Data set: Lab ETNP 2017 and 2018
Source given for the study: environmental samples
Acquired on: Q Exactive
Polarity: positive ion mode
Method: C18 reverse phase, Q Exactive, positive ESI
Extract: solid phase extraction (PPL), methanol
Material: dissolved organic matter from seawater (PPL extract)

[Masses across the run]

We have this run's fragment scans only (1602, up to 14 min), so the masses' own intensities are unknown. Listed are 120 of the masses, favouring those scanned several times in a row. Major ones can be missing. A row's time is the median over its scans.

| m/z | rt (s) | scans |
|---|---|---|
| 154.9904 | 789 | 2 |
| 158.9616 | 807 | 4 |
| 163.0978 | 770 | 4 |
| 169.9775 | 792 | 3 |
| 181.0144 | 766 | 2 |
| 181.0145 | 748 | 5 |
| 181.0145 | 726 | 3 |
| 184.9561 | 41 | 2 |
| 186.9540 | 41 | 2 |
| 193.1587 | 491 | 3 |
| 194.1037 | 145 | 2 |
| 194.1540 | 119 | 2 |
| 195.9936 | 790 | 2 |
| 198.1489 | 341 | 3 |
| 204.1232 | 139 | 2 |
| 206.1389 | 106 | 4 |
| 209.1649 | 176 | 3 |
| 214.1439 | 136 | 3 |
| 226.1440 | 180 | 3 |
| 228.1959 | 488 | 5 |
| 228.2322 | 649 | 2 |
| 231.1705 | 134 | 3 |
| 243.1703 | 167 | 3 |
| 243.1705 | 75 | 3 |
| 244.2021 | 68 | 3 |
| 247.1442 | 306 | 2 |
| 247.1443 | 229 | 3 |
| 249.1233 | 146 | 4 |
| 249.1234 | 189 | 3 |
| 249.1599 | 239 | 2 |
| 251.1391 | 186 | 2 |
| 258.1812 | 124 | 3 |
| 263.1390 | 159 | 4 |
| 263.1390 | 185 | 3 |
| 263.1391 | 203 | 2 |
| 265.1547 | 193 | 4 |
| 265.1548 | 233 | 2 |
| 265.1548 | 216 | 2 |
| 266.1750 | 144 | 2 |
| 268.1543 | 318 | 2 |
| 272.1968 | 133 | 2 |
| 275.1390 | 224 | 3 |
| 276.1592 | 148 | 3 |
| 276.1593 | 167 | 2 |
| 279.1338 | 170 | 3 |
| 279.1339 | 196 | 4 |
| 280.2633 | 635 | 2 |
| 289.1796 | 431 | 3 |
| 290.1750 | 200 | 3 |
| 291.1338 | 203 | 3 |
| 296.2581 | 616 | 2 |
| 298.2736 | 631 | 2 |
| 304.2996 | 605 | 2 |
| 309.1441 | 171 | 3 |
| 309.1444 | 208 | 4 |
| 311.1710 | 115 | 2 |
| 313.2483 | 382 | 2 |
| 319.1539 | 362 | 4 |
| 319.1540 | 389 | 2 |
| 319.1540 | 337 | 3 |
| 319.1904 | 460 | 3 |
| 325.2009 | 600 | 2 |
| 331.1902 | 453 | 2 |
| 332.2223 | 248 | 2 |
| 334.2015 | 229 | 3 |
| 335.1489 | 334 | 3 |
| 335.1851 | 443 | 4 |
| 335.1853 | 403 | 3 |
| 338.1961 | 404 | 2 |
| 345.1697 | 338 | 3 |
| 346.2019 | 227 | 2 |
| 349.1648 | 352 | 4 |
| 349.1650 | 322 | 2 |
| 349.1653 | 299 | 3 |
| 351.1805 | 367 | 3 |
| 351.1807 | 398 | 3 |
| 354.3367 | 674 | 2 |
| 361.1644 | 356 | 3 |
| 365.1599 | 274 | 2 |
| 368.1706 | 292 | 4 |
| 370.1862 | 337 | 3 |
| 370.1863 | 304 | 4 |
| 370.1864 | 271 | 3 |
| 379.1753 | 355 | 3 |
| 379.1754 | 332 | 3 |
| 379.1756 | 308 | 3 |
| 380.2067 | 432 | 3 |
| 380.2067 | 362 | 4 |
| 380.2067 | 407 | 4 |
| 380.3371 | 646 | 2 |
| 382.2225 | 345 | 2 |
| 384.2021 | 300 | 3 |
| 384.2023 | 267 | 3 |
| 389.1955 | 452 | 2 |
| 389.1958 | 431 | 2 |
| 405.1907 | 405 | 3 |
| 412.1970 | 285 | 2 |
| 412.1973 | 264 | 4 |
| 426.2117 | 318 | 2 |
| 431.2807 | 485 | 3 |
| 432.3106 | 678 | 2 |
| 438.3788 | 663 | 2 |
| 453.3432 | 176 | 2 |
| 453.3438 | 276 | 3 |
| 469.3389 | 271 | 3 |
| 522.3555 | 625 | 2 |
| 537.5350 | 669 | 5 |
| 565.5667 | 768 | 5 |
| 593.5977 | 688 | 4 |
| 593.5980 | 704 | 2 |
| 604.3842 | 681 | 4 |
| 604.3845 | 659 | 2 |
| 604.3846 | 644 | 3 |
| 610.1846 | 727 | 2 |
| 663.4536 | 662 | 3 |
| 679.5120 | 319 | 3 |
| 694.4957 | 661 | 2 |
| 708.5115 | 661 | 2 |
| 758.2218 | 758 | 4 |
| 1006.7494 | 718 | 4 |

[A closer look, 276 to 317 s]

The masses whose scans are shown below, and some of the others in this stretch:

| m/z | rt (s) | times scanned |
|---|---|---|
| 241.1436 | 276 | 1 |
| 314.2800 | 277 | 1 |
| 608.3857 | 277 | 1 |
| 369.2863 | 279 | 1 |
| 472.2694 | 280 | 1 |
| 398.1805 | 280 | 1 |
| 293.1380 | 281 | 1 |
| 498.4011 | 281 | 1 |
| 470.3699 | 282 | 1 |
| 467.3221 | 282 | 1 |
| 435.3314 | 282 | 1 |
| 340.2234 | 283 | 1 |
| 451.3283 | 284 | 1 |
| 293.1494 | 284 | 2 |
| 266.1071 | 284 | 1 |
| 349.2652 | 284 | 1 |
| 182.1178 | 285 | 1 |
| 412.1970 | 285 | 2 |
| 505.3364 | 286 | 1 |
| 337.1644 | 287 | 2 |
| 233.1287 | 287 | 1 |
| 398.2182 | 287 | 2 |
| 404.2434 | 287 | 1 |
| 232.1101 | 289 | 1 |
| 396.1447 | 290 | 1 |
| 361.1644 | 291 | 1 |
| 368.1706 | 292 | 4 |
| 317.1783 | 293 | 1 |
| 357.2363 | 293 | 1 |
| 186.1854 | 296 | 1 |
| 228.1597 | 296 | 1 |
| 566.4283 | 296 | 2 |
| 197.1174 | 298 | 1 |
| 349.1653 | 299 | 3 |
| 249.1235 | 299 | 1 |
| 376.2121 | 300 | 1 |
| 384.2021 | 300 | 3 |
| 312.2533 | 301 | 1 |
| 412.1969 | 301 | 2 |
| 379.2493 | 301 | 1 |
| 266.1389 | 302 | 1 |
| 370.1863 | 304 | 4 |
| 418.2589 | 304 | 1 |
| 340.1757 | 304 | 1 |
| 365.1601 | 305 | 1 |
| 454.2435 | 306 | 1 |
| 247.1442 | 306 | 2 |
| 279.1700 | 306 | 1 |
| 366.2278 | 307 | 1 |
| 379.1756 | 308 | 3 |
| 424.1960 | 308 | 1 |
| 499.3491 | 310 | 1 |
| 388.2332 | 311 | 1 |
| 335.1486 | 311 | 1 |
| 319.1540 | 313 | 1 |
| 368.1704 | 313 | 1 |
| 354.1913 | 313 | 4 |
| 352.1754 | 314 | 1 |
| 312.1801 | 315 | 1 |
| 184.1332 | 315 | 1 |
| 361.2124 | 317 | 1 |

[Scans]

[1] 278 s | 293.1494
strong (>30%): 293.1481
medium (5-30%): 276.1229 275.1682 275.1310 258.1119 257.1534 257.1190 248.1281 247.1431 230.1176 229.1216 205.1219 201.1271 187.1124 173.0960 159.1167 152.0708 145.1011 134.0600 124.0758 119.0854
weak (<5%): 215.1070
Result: Ion C15H21N2O4+, likely [M+H]+ of C15H20N2O4; structure open. Estimated probability 0.84.
Annotated peaks:
m/z 119.0854 C9H11+
m/z 124.0758 C7H10NO+
m/z 134.0600 C8H8NO+
m/z 145.1011 C11H13+
m/z 152.0708 C8H10NO2+
m/z 159.1167 C12H15+
m/z 173.0960 C12H13O+
m/z 187.1124 C13H15O+
m/z 201.1271 C14H17O+ (CH4N2O3 lost)
m/z 205.1219 C13H17O2+ (C2H4N2O2 lost)
m/z 215.1070 C14H15O2+ (CH6N2O2 lost)
m/z 230.1176 C14H16NO2+ (CH5NO2 lost)
m/z 247.1431 C14H19N2O2+ (CH2O2 lost)
m/z 248.1281 C14H18NO3+ (CH3NO lost)
m/z 258.1119 C15H16NO3+ (H2O + NH3 lost)
m/z 276.1229 C15H18NO4+ (NH3 lost)
m/z 293.1481 C15H21N2O4+ precursor
Structure candidates for C15H20N2O4 [M+H]+, most likely first:
Bripiodionen, CC(C)C1OC(=C2C(=O)C(CC(N)=O)N=C2O)C=CC1C: 16%
not listed: 84%

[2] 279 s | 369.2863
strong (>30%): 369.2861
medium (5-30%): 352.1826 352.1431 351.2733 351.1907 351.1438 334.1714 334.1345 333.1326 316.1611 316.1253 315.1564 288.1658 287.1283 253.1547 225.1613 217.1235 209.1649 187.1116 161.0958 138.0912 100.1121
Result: Low-mass fragments fit 138.0912 C8H12NO+, 100.1121 C6H14N+. Formula: undetermined. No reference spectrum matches.

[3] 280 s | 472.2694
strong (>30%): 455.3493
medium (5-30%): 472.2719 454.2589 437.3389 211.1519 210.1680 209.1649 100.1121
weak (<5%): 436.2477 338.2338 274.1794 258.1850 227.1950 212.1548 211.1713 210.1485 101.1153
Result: Mass differences fit H2O to 454.2589. Low-mass fragments fit 100.1121 C6H14N+. Formula: undetermined. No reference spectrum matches.

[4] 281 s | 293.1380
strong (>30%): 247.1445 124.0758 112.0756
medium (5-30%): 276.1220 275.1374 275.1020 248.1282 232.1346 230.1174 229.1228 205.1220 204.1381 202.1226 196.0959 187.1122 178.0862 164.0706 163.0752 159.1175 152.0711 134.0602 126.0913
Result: Low-mass fragments fit 126.0913 C7H12NO+, 124.0758 C7H10NO+, 112.0756 C6H10NO+. Formula: undetermined. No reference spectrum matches.

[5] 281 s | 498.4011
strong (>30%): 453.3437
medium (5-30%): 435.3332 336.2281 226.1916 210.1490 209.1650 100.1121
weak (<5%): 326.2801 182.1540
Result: Tentative composition C25H56NO8+. This spectrum alone may not be enough to confirm it. Estimated probability 0.58.
Annotated peaks:
m/z 182.1540 C11H20NO+
m/z 210.1490 C12H20NO2+
m/z 435.3332 C23H47O7+
m/z 453.3437 C23H49O8+ (C2H7N lost)
Structure candidates for C25H52O8 [M+NH4]+, most likely first:
CCCCCCCCCCCOCCOCCOCCOCCOCCOCCOCCO: 35%
not listed: 65%

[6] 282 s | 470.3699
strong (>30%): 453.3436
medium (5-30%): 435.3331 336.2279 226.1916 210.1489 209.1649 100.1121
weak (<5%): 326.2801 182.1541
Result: [M+NH4]+ of C24H44N4O4; best candidate, uncertain: O=C1CCCCC(=O)NCCCCCCNC(=O)CCCCC(=O)NCCCCCCN1. Estimated probability 0.68. Class: Lactams.
Annotated peaks:
m/z 100.1121 C6H14N+
m/z 182.1541 C11H20NO+
m/z 209.1649 C12H21N2O+
m/z 210.1489 C12H20NO2+
m/z 226.1916 C12H24N3O+
m/z 435.3331 C24H43N4O3+ (H2O + NH3 lost)
m/z 453.3436 C24H45N4O4+ (NH3 lost)
Structure candidates for C24H44N4O4 [M+NH4]+, most likely first:
O=C1CCCCC(=O)NCCCCCCNC(=O)CCCCC(=O)NCCCCCCN1: 68%
not listed: 32%

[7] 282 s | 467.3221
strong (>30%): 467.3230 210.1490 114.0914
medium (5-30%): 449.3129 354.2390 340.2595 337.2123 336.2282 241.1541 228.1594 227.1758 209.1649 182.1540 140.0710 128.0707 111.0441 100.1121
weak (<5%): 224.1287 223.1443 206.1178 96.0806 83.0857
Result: Ion C24H43N4O5+, likely [M+H]+ of C24H42N4O5; structure open. Estimated probability 0.82.
Annotated peaks:
m/z 100.1121 C6H14N+
m/z 111.0441 C6H7O2+
m/z 114.0914 C6H12NO+
m/z 128.0707 C6H10NO2+
m/z 140.0710 C7H10NO2+
m/z 182.1540 C11H20NO+
m/z 209.1649 C12H21N2O+
m/z 210.1490 C12H20NO2+
m/z 223.1443 C12H19N2O2+
m/z 227.1758 C12H23N2O2+
m/z 228.1594 C12H22NO3+
m/z 241.1541 C12H21N2O3+
m/z 336.2282 C18H30N3O3+
m/z 337.2123 C18H29N2O4+
m/z 340.2595 C18H34N3O3+
m/z 354.2390 C18H32N3O4+
m/z 449.3129 C24H41N4O4+ (H2O lost)
m/z 467.3230 C24H43N4O5+ precursor

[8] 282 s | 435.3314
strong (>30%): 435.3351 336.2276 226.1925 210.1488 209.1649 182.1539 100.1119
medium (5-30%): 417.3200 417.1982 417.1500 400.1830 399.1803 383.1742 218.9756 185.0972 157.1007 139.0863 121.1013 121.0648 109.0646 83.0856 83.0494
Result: Elutes with scan 6, and the two masses fit one molecule, C24H44N4O4, as [M+NH4]+ there and [M+H-H2O]+ here. That would make the ion C24H43N4O3+.
Annotated peaks:
m/z 83.0494 C5H7O+
m/z 83.0856 C6H11+
m/z 100.1119 C6H14N+
m/z 109.0646 C7H9O+
m/z 121.0648 C8H9O+
m/z 121.1013 C9H13+
m/z 139.0863 C7H11N2O+
m/z 157.1007 C12H13+
m/z 182.1539 C11H20NO+
m/z 209.1649 C12H21N2O+
m/z 210.1488 C12H20NO2+
m/z 336.2276 C18H30N3O3+ (C6H13N lost)
m/z 435.3351 C24H43N4O3+ precursor

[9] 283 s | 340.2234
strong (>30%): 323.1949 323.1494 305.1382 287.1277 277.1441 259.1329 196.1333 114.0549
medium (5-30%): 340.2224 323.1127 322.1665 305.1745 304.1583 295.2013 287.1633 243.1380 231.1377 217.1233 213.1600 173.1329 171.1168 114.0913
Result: Tentative composition C17H30N3O4+. This scan alone may not settle the call.

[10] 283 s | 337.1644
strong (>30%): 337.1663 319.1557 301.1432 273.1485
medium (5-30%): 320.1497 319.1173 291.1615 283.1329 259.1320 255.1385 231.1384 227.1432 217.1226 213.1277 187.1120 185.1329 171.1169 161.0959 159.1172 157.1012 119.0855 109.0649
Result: Ion C18H25O6+, likely [M+H]+ of C18H24O6; structure open. Estimated probability 0.91.
Annotated peaks:
m/z 109.0649 C7H9O+
m/z 119.0855 C9H11+
m/z 157.1012 C12H13+
m/z 159.1172 C12H15+
m/z 161.0959 C11H13O+
m/z 171.1169 C13H15+
m/z 185.1329 C14H17+
m/z 187.1120 C13H15O+
m/z 213.1277 C15H17O+
m/z 217.1226 C14H17O2+
m/z 227.1432 C16H19O+
m/z 231.1384 C15H19O2+
m/z 255.1385 C17H19O2+
m/z 259.1320 C16H19O3+ (C2H6O3 lost)
m/z 273.1485 C17H21O3+ (CH2O2 + H2O lost)
m/z 283.1329 C18H19O3+ (3 H2O lost)
m/z 301.1432 C18H21O4+ (2 H2O lost)
m/z 337.1663 C18H25O6+ precursor

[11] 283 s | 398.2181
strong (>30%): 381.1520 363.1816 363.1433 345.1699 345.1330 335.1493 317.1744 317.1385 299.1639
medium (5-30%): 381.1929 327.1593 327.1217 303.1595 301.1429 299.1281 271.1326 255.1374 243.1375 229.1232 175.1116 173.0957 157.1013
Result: Tentative composition C20H32NO7+. This scan alone may not settle the call.

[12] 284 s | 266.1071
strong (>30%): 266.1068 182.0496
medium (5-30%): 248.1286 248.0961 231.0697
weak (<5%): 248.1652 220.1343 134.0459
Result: [M+H]+ of C11H15N5OS, probably CSc1nc(NCC=C(C)CO)c2[nH]cnc2n1. Estimated probability 0.79. Class: Imidazopyrimidines.
Annotated peaks:
m/z 182.0496 C6H8N5S+ (piece *Nc1nc(SC)nc2nc[nH]c12)
m/z 231.0697 C11H11N4S+ (H2O + NH3 lost)
m/z 248.0961 C11H14N5S+ (H2O lost)
m/z 266.1068 C11H16N5OS+ precursor
Structure candidates for C11H15N5OS [M+H]+, most likely first:
CSc1nc(NCC=C(C)CO)c2[nH]cnc2n1: 79%
not listed: 21%

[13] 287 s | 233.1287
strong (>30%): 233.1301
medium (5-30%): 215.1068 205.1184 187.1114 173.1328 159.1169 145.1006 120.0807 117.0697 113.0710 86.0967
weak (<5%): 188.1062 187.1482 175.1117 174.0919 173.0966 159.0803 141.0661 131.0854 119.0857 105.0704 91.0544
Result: Mass differences fit CH3NO to 188.1062. Low-mass fragments fit 159.1169 C12H15+, 145.1006 C11H13+, 141.0661 C6H9N2O2+, 131.0854 C10H11+, 120.0807 C8H10N+, 119.0857 C9H11+, 117.0697 C9H9+, 113.0710 C5H9N2O+, 105.0704 C8H9+, 91.0544 C7H7+, 86.0967 C5H12N+. Often a marker: 120.0807 (phenylalanine immonium), 86.0967 (leucine or isoleucine immonium); isomers are possible. Formula: undetermined. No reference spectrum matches.

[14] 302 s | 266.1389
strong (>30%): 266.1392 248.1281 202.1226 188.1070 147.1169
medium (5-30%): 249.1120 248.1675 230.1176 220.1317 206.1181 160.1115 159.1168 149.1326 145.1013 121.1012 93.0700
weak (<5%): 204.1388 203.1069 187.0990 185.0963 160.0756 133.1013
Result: Composition C14H20NO4+; not identified further. Estimated probability 0.99.
Annotated peaks:
m/z 93.0700 C7H9+
m/z 121.1012 C9H13+
m/z 145.1013 C11H13+
m/z 147.1169 C11H15+
m/z 149.1326 C11H17+
m/z 159.1168 C12H15+
m/z 160.0756 C10H10NO+
m/z 160.1115 C11H14N+
m/z 185.0963 C13H13O+
m/z 188.1070 C12H14NO+ (C2H6O3 lost)
m/z 202.1226 C13H16NO+ (CH2O2 + H2O lost)
m/z 203.1069 C13H15O2+ (CH5NO2 lost)
m/z 204.1388 C13H18NO+ (CH2O3 lost)
m/z 206.1181 C12H16NO2+ (C2H4O2 lost)
m/z 230.1176 C14H16NO2+ (2 H2O lost)
m/z 248.1281 C14H18NO3+ (H2O lost)
m/z 249.1120 C14H17O4+ (NH3 lost)
m/z 266.1392 C14H20NO4+ precursor

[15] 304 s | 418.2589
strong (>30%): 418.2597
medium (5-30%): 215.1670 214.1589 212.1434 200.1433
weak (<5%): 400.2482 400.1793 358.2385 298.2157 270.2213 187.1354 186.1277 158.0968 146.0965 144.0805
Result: Ion C24H36NO5+, likely [M+H]+ of C24H35NO5; structure open. Estimated probability 0.78.
Annotated peaks:
m/z 144.0805 C10H10N+
m/z 146.0965 C10H12N+
m/z 158.0968 C11H12N+
m/z 186.1277 C13H16N+
m/z 200.1433 C14H18N+
m/z 212.1434 C15H18N+
m/z 214.1589 C15H20N+
m/z 215.1670 C15H21N+•
m/z 270.2213 C19H28N+
m/z 298.2157 C20H28NO+
m/z 358.2385 C22H32NO3+ (C2H4O2 lost)
m/z 400.2482 C24H34NO4+ (H2O lost)
m/z 418.2597 C24H36NO5+ precursor

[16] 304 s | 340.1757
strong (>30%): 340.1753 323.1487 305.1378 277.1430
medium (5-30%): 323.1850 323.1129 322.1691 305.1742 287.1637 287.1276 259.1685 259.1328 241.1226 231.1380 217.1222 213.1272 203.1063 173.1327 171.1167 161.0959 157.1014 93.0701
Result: Ion C17H26NO6+, likely [M+NH4]+ of C17H22O6; structure open. Estimated probability 0.98.
Annotated peaks:
m/z 93.0701 C7H9+
m/z 157.1014 C12H13+
m/z 161.0959 C11H13O+
m/z 171.1167 C13H15+
m/z 173.1327 C13H17+
m/z 203.1063 C13H15O2+
m/z 213.1272 C15H17O+
m/z 217.1222 C14H17O2+
m/z 231.1380 C15H19O2+
m/z 241.1226 C16H17O2+
m/z 259.1328 C16H19O3+
m/z 277.1430 C16H21O4+ (CH5NO2 lost)
m/z 287.1276 C17H19O4+ (2 H2O + NH3 lost)
m/z 305.1378 C17H21O5+ (H2O + NH3 lost)
m/z 323.1487 C17H23O6+ (NH3 lost)
m/z 340.1753 C17H26NO6+ precursor

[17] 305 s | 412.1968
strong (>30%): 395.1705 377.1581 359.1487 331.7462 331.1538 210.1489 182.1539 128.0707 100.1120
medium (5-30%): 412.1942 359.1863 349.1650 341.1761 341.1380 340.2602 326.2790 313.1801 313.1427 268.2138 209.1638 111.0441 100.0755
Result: Composition C20H30NO8+; not identified further. Estimated probability 0.99.
Annotated peaks:
m/z 111.0441 C6H7O2+
m/z 182.1539 C11H20NO+
m/z 210.1489 C12H20NO2+
m/z 313.1427 C19H21O4+
m/z 331.1538 C19H23O5+
m/z 341.1380 C20H21O5+
m/z 349.1650 C19H25O6+ (CH5NO2 lost)
m/z 359.1487 C20H23O6+ (2 H2O + NH3 lost)
m/z 377.1581 C20H25O7+ (H2O + NH3 lost)
m/z 395.1705 C20H27O8+ (NH3 lost)
m/z 412.1942 C20H30NO8+ precursor

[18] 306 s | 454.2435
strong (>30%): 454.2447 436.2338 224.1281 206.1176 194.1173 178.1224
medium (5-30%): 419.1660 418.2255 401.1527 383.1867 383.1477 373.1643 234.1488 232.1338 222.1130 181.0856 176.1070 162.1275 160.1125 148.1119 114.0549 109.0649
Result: Composition C23H36NO8+; not identified further. Estimated probability 0.93.
Annotated peaks:
m/z 109.0649 C7H9O+
m/z 114.0549 C5H8NO2+
m/z 148.1119 C10H14N+
m/z 160.1125 C11H14N+
m/z 162.1275 C11H16N+
m/z 176.1070 C11H14NO+
m/z 178.1224 C11H16NO+
m/z 181.0856 C10H13O3+
m/z 194.1173 C11H16NO2+
m/z 206.1176 C12H16NO2+
m/z 222.1130 C12H16NO3+
m/z 224.1281 C12H18NO3+
m/z 232.1338 C14H18NO2+
m/z 234.1488 C14H20NO2+
m/z 373.1643 C21H25O6+
m/z 383.1867 C23H27O5+
m/z 436.2338 C23H34NO7+ (H2O lost)
m/z 454.2447 C23H36NO8+ precursor

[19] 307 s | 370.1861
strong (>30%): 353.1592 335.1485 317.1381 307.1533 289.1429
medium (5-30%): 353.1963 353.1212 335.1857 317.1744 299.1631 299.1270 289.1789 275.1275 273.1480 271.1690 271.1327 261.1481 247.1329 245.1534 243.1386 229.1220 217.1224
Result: Ion C18H28NO7+, likely [M+NH4]+ of C18H24O7; structure open. Estimated probability 0.97.
Annotated peaks:
m/z 217.1224 C14H17O2+
m/z 229.1220 C15H17O2+
m/z 243.1386 C16H19O2+
m/z 245.1534 C16H21O2+
m/z 247.1329 C15H19O3+
m/z 261.1481 C16H21O3+
m/z 271.1327 C17H19O3+
m/z 273.1480 C17H21O3+
m/z 275.1275 C16H19O4+
m/z 289.1429 C17H21O4+
m/z 299.1270 C18H19O4+
m/z 307.1533 C17H23O5+ (CH5NO2 lost)
m/z 317.1381 C18H21O5+ (2 H2O + NH3 lost)
m/z 335.1485 C18H23O6+ (H2O + NH3 lost)
m/z 353.1592 C18H25O7+ (NH3 lost)

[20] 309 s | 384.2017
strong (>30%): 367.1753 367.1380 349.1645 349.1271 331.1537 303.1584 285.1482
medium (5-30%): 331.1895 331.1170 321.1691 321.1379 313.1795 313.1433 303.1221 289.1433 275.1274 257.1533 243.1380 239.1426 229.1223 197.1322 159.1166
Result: Ion C19H30NO7+, likely [M+NH4]+ of C19H26O7; structure open. Estimated probability 0.95.
Annotated peaks:
m/z 159.1166 C12H15+
m/z 197.1322 C15H17+
m/z 239.1426 C17H19O+
m/z 243.1380 C16H19O2+
m/z 257.1533 C17H21O2+
m/z 275.1274 C16H19O4+
m/z 285.1482 C18H21O3+
m/z 289.1433 C17H21O4+
m/z 303.1221 C17H19O5+
m/z 303.1584 C18H23O4+
m/z 313.1433 C19H21O4+
m/z 321.1691 C18H25O5+ (CH5NO2 lost)
m/z 331.1537 C19H23O5+ (2 H2O + NH3 lost)
m/z 349.1645 C19H25O6+ (H2O + NH3 lost)
m/z 367.1753 C19H27O7+ (NH3 lost)

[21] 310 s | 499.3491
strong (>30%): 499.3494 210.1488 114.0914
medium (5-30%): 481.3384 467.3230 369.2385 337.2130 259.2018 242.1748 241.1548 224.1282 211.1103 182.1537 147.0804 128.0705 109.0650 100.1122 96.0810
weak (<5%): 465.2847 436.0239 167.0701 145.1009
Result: Ion C25H47N4O6+, likely [M+H]+ of C25H46N4O6; structure open. Estimated probability 0.96. Class: Fatty Acyls.
Annotated peaks:
m/z 96.0810 C6H10N+
m/z 100.1122 C6H14N+
m/z 109.0650 C7H9O+
m/z 114.0914 C6H12NO+
m/z 128.0705 C6H10NO2+
m/z 145.1009 C11H13+
m/z 147.0804 C10H11O+
m/z 167.0701 C9H11O3+
m/z 182.1537 C11H20NO+
m/z 210.1488 C12H20NO2+
m/z 224.1282 C12H18NO3+
m/z 241.1548 C12H21N2O3+
m/z 242.1748 C13H24NO3+
m/z 259.2018 C13H27N2O3+
m/z 337.2130 C18H29N2O4+
m/z 369.2385 C19H33N2O5+
m/z 467.3230 C24H43N4O5+ (CH4O lost)
m/z 481.3384 C25H45N4O5+ (H2O lost)
m/z 499.3494 C25H47N4O6+ precursor

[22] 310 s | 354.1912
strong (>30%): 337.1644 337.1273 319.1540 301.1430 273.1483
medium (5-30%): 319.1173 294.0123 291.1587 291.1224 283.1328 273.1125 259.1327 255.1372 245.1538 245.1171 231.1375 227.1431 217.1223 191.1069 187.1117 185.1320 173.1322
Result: Composition C18H28NO6+; not identified further. Estimated probability 1.00.
Annotated peaks:
m/z 173.1322 C13H17+
m/z 185.1320 C14H17+
m/z 187.1117 C13H15O+
m/z 191.1069 C12H15O2+
m/z 217.1223 C14H17O2+
m/z 227.1431 C16H19O+
m/z 231.1375 C15H19O2+
m/z 245.1171 C15H17O3+
m/z 245.1538 C16H21O2+
m/z 255.1372 C17H19O2+
m/z 259.1327 C16H19O3+
m/z 273.1125 C16H17O4+
m/z 273.1483 C17H21O3+
m/z 283.1328 C18H19O3+
m/z 291.1224 C16H19O5+
m/z 291.1587 C17H23O4+ (CH5NO2 lost)
m/z 301.1430 C18H21O4+ (2 H2O + NH3 lost)
m/z 319.1540 C18H23O5+ (H2O + NH3 lost)
m/z 337.1644 C18H25O6+ (NH3 lost)

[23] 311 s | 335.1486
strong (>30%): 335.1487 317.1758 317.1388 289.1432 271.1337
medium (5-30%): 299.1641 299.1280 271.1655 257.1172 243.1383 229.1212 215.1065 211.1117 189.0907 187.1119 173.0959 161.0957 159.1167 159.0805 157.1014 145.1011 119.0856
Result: Composition C18H23O6+; not identified further. Estimated probability 1.00.
Annotated peaks:
m/z 119.0856 C9H11+
m/z 145.1011 C11H13+
m/z 157.1014 C12H13+
m/z 159.0805 C11H11O+
m/z 159.1167 C12H15+
m/z 161.0957 C11H13O+
m/z 173.0959 C12H13O+
m/z 187.1119 C13H15O+
m/z 189.0907 C12H13O2+
m/z 211.1117 C15H15O+
m/z 215.1065 C14H15O2+
m/z 243.1383 C16H19O2+ (C2H4O4 lost)
m/z 257.1172 C16H17O3+ (C2H6O3 lost)
m/z 271.1337 C17H19O3+ (CH2O2 + H2O lost)
m/z 289.1432 C17H21O4+ (CH2O2 lost)
m/z 299.1280 C18H19O4+ (2 H2O lost)
m/z 317.1388 C18H21O5+ (H2O lost)
m/z 335.1487 C18H23O6+ precursor

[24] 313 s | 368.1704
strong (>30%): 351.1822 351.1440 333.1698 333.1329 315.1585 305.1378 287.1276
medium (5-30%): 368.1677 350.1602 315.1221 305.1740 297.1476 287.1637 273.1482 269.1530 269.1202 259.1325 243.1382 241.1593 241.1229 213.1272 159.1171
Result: Ion C18H26NO7+, likely [M+NH4]+ of C18H22O7; structure open. Estimated probability 0.96.
Annotated peaks:
m/z 159.1171 C12H15+
m/z 213.1272 C15H17O+
m/z 241.1229 C16H17O2+
m/z 241.1593 C17H21O+
m/z 243.1382 C16H19O2+
m/z 259.1325 C16H19O3+
m/z 273.1482 C17H21O3+ (CH5NO4 lost)
m/z 287.1276 C17H19O4+
m/z 305.1378 C17H21O5+ (CH5NO2 lost)
m/z 315.1221 C18H19O5+ (2 H2O + NH3 lost)
m/z 333.1329 C18H21O6+ (H2O + NH3 lost)
m/z 350.1602 C18H24NO6+ (H2O lost)
m/z 351.1440 C18H23O7+ (NH3 lost)
m/z 368.1677 C18H26NO7+ precursor

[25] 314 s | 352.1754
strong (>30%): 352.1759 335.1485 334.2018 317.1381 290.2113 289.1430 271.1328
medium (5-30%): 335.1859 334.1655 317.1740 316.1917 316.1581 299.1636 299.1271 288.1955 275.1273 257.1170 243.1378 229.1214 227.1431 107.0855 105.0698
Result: Composition C18H26NO6+; not identified further. Estimated probability 1.00.
Annotated peaks:
m/z 105.0698 C8H9+
m/z 107.0855 C8H11+
m/z 227.1431 C16H19O+
m/z 229.1214 C15H17O2+
m/z 243.1378 C16H19O2+
m/z 257.1170 C16H17O3+
m/z 271.1328 C17H19O3+
m/z 275.1273 C16H19O4+ (C2H7NO2 lost)
m/z 289.1430 C17H21O4+ (CH5NO2 lost)
m/z 299.1271 C18H19O4+ (2 H2O + NH3 lost)
m/z 317.1381 C18H21O5+ (H2O + NH3 lost)
m/z 334.1655 C18H24NO5+ (H2O lost)
m/z 335.1485 C18H23O6+ (NH3 lost)
m/z 352.1759 C18H26NO6+ precursor

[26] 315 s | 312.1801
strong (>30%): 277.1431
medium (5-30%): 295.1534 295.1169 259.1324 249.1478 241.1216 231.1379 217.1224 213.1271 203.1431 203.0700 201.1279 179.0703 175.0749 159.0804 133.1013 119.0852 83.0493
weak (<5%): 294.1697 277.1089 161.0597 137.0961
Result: Ion C16H26NO5+, likely [M+NH4]+ of C16H22O5; structure open. Estimated probability 0.99.
Annotated peaks:
m/z 83.0493 C5H7O+
m/z 119.0852 C9H11+
m/z 133.1013 C10H13+
m/z 137.0961 C9H13O+
m/z 159.0804 C11H11O+
m/z 161.0597 C10H9O2+
m/z 179.0703 C10H11O3+
m/z 201.1279 C14H17O+
m/z 203.1431 C14H19O+
m/z 213.1271 C15H17O+
m/z 217.1224 C14H17O2+
m/z 231.1379 C15H19O2+
m/z 241.1216 C16H17O2+
m/z 249.1478 C15H21O3+ (CH5NO2 lost)
m/z 259.1324 C16H19O3+ (2 H2O + NH3 lost)
m/z 277.1431 C16H21O4+ (H2O + NH3 lost)
m/z 294.1697 C16H24NO4+ (H2O lost)
m/z 295.1534 C16H23O5+ (NH3 lost)

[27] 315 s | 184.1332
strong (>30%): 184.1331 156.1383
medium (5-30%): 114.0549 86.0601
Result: Composition C10H18NO2+; not identified further. Estimated probability 1.00.
Annotated peaks:
m/z 86.0601 C4H8NO+ (C6H10O lost)
m/z 114.0549 C5H8NO2+ (C5H10 lost)
m/z 156.1383 C9H18NO+ (CO lost)
m/z 184.1331 C10H18NO2+ precursor

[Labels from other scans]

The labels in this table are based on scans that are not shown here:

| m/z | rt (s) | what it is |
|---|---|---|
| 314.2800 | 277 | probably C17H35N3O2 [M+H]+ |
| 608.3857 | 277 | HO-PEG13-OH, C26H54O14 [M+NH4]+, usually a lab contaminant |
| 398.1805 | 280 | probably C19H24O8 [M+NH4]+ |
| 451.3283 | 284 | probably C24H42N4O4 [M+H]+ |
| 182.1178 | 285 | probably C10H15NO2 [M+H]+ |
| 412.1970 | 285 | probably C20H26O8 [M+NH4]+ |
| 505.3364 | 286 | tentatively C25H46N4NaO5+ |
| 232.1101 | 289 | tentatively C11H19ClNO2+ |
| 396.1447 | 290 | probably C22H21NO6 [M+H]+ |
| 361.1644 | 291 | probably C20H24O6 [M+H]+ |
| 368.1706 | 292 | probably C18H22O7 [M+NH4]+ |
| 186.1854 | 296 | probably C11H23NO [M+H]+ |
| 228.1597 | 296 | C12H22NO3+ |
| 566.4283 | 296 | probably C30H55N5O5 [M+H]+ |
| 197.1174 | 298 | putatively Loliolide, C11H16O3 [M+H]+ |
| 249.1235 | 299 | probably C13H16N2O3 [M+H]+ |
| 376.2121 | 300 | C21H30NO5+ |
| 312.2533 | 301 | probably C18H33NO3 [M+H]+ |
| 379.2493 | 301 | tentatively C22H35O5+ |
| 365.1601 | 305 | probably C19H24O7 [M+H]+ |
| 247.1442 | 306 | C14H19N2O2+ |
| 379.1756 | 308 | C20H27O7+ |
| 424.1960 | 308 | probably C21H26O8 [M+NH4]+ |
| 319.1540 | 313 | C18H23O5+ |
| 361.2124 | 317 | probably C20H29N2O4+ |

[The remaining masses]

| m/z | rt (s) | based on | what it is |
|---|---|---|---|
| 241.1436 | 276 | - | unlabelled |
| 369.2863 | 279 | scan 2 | unlabelled |
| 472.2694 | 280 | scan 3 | unlabelled |
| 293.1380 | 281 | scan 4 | unlabelled |
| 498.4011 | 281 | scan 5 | tentatively C25H56NO8+ |
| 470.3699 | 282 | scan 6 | tentatively O=C1CCCCC(=O)NCCCCCCNC(=O)CCCCC(=O)NCCCCCCN1, C24H44N4O4 [M+NH4]+, usually a lab contaminant |
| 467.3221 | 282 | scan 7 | probably C24H42N4O5 [M+H]+ |
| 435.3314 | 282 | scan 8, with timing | probably [M+H-H2O]+ of the molecule that gives 470.3699 (tentatively O=C1CCCCC(=O)NCCCCCCNC(=O)CCCCC(=O)NCCCCCCN1), usually a lab contaminant |
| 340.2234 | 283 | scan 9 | tentatively C17H30N3O4+ |
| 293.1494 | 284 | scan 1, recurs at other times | probably C15H20N2O4 [M+H]+ (perhaps background, or a peak's tail) |
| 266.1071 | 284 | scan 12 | likely CSc1nc(NCC=C(C)CO)c2[nH]cnc2n1, C11H15N5OS [M+H]+ |
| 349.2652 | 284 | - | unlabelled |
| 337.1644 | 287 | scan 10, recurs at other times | probably C18H24O6 [M+H]+ (perhaps background, or a peak's tail) |
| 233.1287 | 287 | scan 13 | unlabelled |
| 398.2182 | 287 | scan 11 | tentatively C20H32NO7+ |
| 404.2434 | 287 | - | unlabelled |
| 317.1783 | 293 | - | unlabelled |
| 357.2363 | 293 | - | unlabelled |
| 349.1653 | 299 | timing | probably [M+H-H2O]+ of the molecule that gives 384.2021 (C19H26O7) |
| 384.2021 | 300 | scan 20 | probably C19H26O7 [M+NH4]+ |
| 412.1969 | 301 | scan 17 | C20H30NO8+ |
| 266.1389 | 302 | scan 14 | C14H20NO4+ |
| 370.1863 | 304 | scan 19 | probably C18H24O7 [M+NH4]+ |
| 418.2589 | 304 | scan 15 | probably C24H35NO5 [M+H]+ |
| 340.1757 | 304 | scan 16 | probably C17H22O6 [M+NH4]+ |
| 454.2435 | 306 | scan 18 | C23H36NO8+ |
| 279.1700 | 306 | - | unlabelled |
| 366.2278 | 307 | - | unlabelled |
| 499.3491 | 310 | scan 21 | probably C25H46N4O6 [M+H]+ |
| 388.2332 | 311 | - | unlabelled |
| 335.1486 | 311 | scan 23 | C18H23O6+ |
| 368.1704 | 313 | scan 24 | probably C18H22O7 [M+NH4]+ |
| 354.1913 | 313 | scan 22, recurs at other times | C18H28NO6+ (perhaps background, or a peak's tail) |
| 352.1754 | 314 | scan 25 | C18H26NO6+ |
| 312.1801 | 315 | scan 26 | probably C16H22O5 [M+NH4]+ |
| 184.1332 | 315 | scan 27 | C10H18NO2+ |

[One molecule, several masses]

- At 282 s, 2 masses probably come from one molecule, tentatively O=C1CCCCC(=O)NCCCCCCNC(=O)CCCCC(=O)NCCCCCCN1 (C24H44N4O4), usually a lab contaminant: 470.3699 [M+NH4]+ and 435.3314 [M+H-H2O]+.
- At 300 s, 2 masses probably come from one molecule, C19H26O7: 384.2021 [M+NH4]+ and 349.1653 [M+H-H2O]+.